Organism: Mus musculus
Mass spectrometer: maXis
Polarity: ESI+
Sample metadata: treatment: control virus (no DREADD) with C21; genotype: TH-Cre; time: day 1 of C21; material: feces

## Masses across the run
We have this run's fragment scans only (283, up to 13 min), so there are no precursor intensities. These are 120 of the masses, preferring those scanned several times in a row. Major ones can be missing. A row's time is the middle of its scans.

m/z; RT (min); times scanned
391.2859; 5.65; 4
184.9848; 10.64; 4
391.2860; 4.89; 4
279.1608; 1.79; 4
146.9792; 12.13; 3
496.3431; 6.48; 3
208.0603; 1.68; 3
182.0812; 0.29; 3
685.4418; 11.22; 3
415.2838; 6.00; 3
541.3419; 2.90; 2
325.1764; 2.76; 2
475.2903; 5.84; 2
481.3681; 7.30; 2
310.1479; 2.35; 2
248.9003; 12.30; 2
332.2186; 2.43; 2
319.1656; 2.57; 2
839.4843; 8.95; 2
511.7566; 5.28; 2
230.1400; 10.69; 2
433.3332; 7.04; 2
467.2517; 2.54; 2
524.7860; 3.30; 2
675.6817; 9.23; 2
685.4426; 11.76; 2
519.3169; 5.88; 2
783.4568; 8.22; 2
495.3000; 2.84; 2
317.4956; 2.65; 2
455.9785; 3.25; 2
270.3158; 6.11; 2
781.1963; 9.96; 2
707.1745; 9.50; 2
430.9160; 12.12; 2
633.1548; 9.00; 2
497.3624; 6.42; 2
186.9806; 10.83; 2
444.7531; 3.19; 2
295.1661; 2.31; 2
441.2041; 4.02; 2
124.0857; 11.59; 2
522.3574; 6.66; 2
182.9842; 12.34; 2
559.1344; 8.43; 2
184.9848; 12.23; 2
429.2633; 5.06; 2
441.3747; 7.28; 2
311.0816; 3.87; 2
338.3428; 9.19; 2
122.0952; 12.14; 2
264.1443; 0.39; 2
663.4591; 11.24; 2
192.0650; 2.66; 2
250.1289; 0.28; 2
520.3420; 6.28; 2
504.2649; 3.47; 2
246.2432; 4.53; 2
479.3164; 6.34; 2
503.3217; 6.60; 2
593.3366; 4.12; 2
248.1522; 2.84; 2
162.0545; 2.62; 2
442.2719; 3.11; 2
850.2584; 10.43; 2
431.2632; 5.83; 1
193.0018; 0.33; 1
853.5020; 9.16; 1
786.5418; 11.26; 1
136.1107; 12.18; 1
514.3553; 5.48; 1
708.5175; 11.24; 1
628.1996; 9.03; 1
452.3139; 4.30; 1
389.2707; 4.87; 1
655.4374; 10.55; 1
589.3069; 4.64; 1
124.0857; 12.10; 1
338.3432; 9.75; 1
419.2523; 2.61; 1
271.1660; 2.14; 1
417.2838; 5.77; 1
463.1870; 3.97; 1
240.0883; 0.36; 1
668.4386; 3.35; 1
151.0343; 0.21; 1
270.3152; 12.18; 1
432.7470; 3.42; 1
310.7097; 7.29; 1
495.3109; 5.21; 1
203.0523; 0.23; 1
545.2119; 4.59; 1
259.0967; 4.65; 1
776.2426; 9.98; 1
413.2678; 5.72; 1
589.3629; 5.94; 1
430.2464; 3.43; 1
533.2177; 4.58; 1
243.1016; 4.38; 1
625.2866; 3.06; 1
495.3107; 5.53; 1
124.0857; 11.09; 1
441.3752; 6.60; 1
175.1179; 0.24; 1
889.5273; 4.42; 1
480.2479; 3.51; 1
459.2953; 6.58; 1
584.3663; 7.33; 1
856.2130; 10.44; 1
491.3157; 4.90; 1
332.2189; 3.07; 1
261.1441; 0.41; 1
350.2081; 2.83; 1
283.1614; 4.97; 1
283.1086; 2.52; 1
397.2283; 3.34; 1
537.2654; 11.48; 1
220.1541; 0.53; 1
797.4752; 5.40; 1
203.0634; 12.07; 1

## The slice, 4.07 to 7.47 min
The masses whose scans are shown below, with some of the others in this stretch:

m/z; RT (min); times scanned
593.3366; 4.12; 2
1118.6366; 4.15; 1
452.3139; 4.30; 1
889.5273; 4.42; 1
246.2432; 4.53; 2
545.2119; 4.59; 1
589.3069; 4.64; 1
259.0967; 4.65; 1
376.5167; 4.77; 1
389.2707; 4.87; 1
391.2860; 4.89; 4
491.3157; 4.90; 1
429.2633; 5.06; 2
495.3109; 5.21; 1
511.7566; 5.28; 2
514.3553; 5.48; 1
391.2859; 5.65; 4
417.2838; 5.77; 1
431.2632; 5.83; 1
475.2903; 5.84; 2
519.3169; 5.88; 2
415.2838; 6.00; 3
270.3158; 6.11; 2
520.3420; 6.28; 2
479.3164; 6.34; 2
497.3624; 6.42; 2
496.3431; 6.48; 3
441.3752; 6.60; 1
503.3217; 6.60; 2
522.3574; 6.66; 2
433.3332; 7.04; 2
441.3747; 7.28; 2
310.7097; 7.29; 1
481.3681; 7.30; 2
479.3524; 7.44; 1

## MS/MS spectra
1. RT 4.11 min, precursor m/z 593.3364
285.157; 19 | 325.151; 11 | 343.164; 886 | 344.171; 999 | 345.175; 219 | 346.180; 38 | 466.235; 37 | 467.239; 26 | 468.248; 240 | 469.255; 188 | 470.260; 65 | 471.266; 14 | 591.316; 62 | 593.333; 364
C33H45N4O6+; most likely C33H44N4O6 as [M+H]+. No structure assigned. Confidence 0.88.
Candidates for C33H44N4O6 [M+H]+, with the chance of each:
0.12 CCC1=C(C)C(=O)NC1CC1=NC(=Cc2[nH]c(CC3NC(=O)C(CC)C3C)c(C)c2CCC(=O)O)C(CCC(=O)O)=C1C (in silico)
0.04 CCC=C(C)C(Cc1[nH]c(C=C2N=C(CC3NC(=O)C(C)=C3CC)C(C)=C2CCC(=O)O)c(CCC(=O)O)c1C)NC=O
0.84 something else
Peak assignments:
344.171 C22H22N3O+
468.248 C31H34NO3+
469.255 C28H37O6+ loss of C5H8N4
593.333 precursor

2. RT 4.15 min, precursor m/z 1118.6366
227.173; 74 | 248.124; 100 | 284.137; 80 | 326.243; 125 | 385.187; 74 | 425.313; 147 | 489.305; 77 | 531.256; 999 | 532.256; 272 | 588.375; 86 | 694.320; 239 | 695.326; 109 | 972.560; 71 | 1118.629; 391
Best ion formula, uncertain: C56H84N11O13+. Some main peaks are unassigned, so the spectrum may be mixed.

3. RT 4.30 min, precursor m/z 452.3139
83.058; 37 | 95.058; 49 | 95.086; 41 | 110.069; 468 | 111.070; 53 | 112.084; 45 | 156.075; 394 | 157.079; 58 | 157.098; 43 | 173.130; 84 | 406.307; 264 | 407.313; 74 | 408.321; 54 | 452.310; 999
Low-mass fragments fit 173.130 C13H17+.

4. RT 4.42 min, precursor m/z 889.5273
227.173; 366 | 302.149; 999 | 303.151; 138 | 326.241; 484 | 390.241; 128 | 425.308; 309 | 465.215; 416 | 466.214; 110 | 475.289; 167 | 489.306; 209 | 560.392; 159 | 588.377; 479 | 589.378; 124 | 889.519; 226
[M+H]+ of C47H68N8O9; a weak lead is CC(C)CC(N)C(=O)NC(CC(C)C)C(=O)NC(C(=O)NC(C(=O)NC(Cc1ccc(O)cc1)C(=O)N1CCCC1C(=O)NC(Cc1c[nH]c2ccccc12)C(=O)O)C(C)C)C(C)C or something close to it. Confidence 0.65. Class: Polypeptides.
Peak assignments:
227.173 C12H23N2O2+
326.241 C17H32N3O3+
390.241 C15H32N7O5+

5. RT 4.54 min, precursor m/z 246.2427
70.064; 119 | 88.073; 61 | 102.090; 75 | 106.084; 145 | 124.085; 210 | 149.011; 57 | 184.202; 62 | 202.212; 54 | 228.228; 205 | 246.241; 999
Ion formula C14H32NO2+; adduct and structure open. Confidence 1.00.
Candidates, with the chance of each:
0.45 2-[decyl(2-hydroxyethyl)amino]ethanol, CCCCCCCCCCN(CCO)CCO as [M+H]+
0.07 Myristic acid, CCCCCCCCCCCCCC(=O)O as [M+NH4]+
0.48 something else
Peak assignments:
70.064 C4H8N+
102.090 C5H12NO+ loss of C9H20O
106.084 C4H12NO2+ loss of C10H20
228.228 C14H30NO+ loss of H2O
246.241 precursor

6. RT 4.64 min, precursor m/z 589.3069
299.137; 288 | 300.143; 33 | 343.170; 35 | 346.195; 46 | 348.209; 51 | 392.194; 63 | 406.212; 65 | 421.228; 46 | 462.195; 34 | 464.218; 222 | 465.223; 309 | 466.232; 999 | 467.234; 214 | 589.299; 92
C33H41N4O6+; most likely C33H40N4O6 as [M+H]+. No structure assigned. Confidence 0.82.
Candidates for C33H40N4O6 [M+H]+, with the chance of each:
0.13 CC=C1C(=CC2=NC(=Cc3[nH]c(CC4NC(=O)C(CC)=C4C)c(C)c3CCC(=O)O)C(CCC(=O)O)=C2C)NC(=O)C1C (in silico)
0.87 something else
Peak assignments:
299.137 C17H19N2O3+
348.209 C15H30N3O6+
406.212 C29H28NO+ loss of C4H13N3O5
421.228 C22H33N2O6+ loss of C11H8N2
464.218 C31H30NO3+
465.223 C28H33O6+ loss of C5H8N4
466.232 C31H32NO3+ loss of C2H9N3O3
589.299 precursor

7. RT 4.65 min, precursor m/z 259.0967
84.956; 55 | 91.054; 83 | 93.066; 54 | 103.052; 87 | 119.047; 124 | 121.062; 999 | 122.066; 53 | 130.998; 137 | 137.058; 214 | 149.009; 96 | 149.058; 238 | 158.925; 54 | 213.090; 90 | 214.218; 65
Candidate ion formulas, none certain: C10H16ClN4O2+, score 0.11. Low-mass fragments fit 91.054 C7H7+.

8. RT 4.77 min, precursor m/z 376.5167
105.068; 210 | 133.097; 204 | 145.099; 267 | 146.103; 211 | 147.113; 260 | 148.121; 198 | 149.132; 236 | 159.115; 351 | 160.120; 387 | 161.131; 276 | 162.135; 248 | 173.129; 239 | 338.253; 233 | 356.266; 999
Low-mass fragments fit 161.131 C12H17+, 159.115 C12H15+, 145.099 C11H13+, 105.068 C8H9+.

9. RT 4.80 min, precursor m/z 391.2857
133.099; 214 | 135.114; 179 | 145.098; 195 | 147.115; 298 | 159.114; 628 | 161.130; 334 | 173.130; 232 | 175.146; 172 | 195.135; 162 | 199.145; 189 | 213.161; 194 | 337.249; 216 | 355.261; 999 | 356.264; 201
C24H39O4+; most likely C24H38O4 as [M+H]+. No structure assigned. Confidence 0.81.
Candidates, with the chance of each:
0.16 CC(CCC(=O)O)C1CCC2C3CC(=O)C4CC(O)CCC4(C)C3CCC12C as [M+H]+
0.06 3beta,7beta-Dihydroxychol-5-en-24-oic Acid, CC(CCC(=O)O)C1CCC2C3C(O)C=C4CC(O)CCC4(C)C3CCC12C as [M+H]+
0.04 Muricholic acid, CC(CCC(=O)O)C1CCC2C3C(O)C(O)C4CC(O)CCC4(C)C3CCC12C as [M+H-H2O]+
0.04 12alpha-hydroxy-3-oxo-5beta-cholan-24-oate, CC(CCC(=O)O)C1CCC2C3CCC4CC(=O)CCC4(C)C3CC(O)C12C as [M+H]+
0.70 something else
Peak assignments:
133.099 C10H13+
135.114 C10H15+
147.115 C11H15+
159.114 C12H15+
161.130 C12H17+
173.130 C13H17+
175.146 C13H19+
195.135 C12H19O2+ loss of C12H20O2
199.145 C15H19+ loss of C9H20O4
213.161 C16H21+ loss of C8H18O4
337.249 C24H33O+ loss of 3 H2O

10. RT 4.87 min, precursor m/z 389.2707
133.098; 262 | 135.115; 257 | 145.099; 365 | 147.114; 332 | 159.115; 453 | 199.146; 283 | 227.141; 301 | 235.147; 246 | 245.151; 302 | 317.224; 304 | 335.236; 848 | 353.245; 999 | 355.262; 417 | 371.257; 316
Ion formula C24H37O4+; adduct and structure open. Confidence 1.00. Class: Steroids and steroid derivatives.
Candidates, with the chance of each:
0.27 3,12-Diketocholanic acid, CC(CCC(=O)O)C1CCC2C3CCC4CC(=O)CCC4(C)C3CC(=O)C12C as [M+H]+
0.06 CC(CCC(=O)O)C1CCC2C3C(=O)C(O)C4CC(O)CCC4(C)C3CCC12C as [M+H-H2O]+
0.04 7-Ketodeoxycholic acid, CC(CCC(=O)O)C1CCC2C3C(=O)CC4CC(O)CCC4(C)C3CC(O)C12C as [M+H-H2O]+
0.03 3,7-Diketocholanic acid, CC(CCC(=O)O)C1CCC2C3C(=O)CC4CC(=O)CCC4(C)C3CCC12C as [M+H]+
0.03 CC(CCC(=O)O)C1CCC2C3C(=O)CC4CC(O)CCC4(C)C3C(O)CC12C as [M+H-H2O]+
0.57 something else
Peak assignments:
135.115 C10H15+
145.099 C11H13+
147.114 C11H15+
159.115 C12H15+
199.146 C15H19+ loss of C9H18O4
227.141 C16H19O+ loss of C8H18O3
245.151 C16H21O2+ loss of C8H16O2
317.224 C24H29+
353.245 C24H33O2+ loss of 2 H2O

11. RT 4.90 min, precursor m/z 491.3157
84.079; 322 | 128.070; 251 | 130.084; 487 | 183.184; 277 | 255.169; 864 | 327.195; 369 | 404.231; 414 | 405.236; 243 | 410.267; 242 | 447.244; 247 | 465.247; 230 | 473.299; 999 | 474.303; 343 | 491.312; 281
Losses from the precursor: H2O to 473.299. Low-mass fragments fit 128.070 C6H10NO2+, 84.079 C5H10N+.

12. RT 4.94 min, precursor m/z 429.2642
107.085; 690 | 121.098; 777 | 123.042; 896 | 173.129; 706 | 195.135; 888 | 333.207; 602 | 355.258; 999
Best ion formula, uncertain: C24H38NaO5+. This scan alone may not settle the call. Confidence 0.85.
Peak assignments:
107.085 C8H11+
123.042 C7H7O2+
173.129 C13H17+
195.135 C12H19O2+
355.258 C22H36NaO2+ loss of C2H2O3

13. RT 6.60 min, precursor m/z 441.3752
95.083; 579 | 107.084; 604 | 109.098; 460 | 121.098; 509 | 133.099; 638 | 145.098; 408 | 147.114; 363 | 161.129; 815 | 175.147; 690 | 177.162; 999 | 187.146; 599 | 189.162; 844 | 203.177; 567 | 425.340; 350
Ion formula C30H49O2+; adduct and structure open.

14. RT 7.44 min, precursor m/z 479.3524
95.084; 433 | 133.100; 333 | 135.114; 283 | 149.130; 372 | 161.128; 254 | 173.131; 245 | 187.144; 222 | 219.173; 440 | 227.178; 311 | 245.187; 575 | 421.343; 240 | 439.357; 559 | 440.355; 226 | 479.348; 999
Low-mass fragments fit 173.131 C13H17+, 149.130 C11H17+, 133.100 C10H13+, 95.084 C7H11+.

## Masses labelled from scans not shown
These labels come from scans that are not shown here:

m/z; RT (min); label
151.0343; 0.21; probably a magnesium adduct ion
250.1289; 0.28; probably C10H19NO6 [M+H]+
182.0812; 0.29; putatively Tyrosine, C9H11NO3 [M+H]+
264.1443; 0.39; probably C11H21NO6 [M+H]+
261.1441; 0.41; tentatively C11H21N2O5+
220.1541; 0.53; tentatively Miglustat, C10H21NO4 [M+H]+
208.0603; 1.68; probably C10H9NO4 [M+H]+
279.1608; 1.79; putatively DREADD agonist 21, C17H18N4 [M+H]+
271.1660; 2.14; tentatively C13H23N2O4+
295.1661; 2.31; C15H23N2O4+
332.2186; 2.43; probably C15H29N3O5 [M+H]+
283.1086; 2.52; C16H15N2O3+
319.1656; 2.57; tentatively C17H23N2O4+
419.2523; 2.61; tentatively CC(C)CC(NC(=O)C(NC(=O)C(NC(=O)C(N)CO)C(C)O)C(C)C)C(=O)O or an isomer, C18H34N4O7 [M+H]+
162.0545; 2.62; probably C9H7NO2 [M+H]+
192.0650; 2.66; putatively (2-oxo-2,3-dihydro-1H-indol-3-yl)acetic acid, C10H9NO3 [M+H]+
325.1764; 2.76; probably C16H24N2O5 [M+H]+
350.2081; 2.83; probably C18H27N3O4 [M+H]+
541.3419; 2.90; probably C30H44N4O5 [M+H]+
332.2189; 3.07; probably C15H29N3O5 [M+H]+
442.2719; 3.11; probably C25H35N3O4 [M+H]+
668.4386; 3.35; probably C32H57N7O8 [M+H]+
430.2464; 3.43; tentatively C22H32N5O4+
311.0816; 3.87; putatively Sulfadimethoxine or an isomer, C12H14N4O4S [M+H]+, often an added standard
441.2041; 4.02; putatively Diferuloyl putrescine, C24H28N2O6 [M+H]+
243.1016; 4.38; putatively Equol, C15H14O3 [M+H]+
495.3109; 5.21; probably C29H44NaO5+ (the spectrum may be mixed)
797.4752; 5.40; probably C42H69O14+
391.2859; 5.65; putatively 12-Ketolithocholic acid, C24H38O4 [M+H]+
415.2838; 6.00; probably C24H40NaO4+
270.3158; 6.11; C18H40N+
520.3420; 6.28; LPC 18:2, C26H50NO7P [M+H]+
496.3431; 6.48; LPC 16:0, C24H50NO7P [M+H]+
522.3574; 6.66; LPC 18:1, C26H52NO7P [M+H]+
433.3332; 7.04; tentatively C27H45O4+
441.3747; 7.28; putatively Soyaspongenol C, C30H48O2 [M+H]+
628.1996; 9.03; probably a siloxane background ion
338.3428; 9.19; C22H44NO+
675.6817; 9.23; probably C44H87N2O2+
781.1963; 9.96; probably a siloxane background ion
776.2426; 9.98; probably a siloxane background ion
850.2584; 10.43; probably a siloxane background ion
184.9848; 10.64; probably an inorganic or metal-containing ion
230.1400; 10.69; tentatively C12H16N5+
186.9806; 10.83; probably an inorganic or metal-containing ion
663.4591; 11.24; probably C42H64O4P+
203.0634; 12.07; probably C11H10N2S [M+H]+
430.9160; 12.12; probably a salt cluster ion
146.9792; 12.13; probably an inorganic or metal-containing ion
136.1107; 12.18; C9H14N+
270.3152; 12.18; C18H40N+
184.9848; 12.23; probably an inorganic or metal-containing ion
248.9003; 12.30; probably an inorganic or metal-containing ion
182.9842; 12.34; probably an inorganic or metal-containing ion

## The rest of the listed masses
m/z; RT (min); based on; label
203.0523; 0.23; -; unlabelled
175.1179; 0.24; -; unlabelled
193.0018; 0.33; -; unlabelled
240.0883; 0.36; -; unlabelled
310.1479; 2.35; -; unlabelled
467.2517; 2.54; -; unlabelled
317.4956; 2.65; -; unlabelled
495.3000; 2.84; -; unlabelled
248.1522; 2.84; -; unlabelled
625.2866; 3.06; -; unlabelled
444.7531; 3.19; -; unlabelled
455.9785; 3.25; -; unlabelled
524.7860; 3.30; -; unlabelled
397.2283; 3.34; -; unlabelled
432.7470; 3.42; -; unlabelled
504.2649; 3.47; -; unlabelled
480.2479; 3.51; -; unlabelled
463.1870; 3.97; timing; probably [M+Na]+ of the molecule that gives 441.2041 (putatively Diferuloyl putrescine)
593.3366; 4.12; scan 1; probably C33H44N4O6 [M+H]+
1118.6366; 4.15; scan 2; tentatively C56H84N11O13+ (the spectrum may be mixed)
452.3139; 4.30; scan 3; unlabelled
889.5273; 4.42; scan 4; tentatively CC(C)CC(N)C(=O)NC(CC(C)C)C(=O)NC(C(=O)NC(C(=O)NC(Cc1ccc(O)cc1)C(=O)N1CCCC1C(=O)NC(Cc1c[nH]c2ccccc12)C(=O)O)C(C)C)C(C)C or an isomer, C47H68N8O9 [M+H]+
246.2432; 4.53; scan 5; C14H32NO2+
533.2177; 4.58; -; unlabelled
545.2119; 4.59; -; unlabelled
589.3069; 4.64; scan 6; probably C33H40N4O6 [M+H]+
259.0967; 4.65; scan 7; unlabelled
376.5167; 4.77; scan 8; unlabelled
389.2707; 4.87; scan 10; C24H37O4+
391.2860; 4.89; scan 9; probably C24H38O4 [M+H]+
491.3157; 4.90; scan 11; unlabelled
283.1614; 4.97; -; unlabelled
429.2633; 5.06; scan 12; tentatively C24H38NaO5+
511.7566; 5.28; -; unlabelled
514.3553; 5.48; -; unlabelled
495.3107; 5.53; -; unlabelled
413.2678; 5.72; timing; probably [M+Na]+ of the molecule that gives 391.2859 (putatively 12-Ketolithocholic acid)
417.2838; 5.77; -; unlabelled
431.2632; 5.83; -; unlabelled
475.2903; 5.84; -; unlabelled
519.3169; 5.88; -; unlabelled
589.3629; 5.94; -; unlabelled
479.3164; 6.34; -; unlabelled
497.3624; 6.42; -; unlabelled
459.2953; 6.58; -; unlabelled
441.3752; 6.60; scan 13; probably C30H49O2+
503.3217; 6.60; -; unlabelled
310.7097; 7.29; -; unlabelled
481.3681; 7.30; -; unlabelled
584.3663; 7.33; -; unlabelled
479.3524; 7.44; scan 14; unlabelled
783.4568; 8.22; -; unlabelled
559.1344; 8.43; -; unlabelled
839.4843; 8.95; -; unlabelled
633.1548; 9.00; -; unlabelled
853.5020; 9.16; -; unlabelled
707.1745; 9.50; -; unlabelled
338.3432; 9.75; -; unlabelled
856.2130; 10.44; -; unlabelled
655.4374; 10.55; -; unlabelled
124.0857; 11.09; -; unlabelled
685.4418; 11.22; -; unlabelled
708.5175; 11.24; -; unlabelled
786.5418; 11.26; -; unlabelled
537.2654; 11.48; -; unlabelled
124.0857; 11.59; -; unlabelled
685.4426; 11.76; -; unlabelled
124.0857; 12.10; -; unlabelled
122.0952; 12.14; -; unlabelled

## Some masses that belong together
- At 4.02 min, 2 masses probably come from one molecule, putatively Diferuloyl putrescine (C24H28N2O6): 441.2041 [M+H]+ and 463.1870 [M+Na]+.
- At 5.65 min, 2 masses probably come from one molecule, putatively 12-Ketolithocholic acid (C24H38O4): 391.2859 [M+H]+ and 413.2678 [M+Na]+.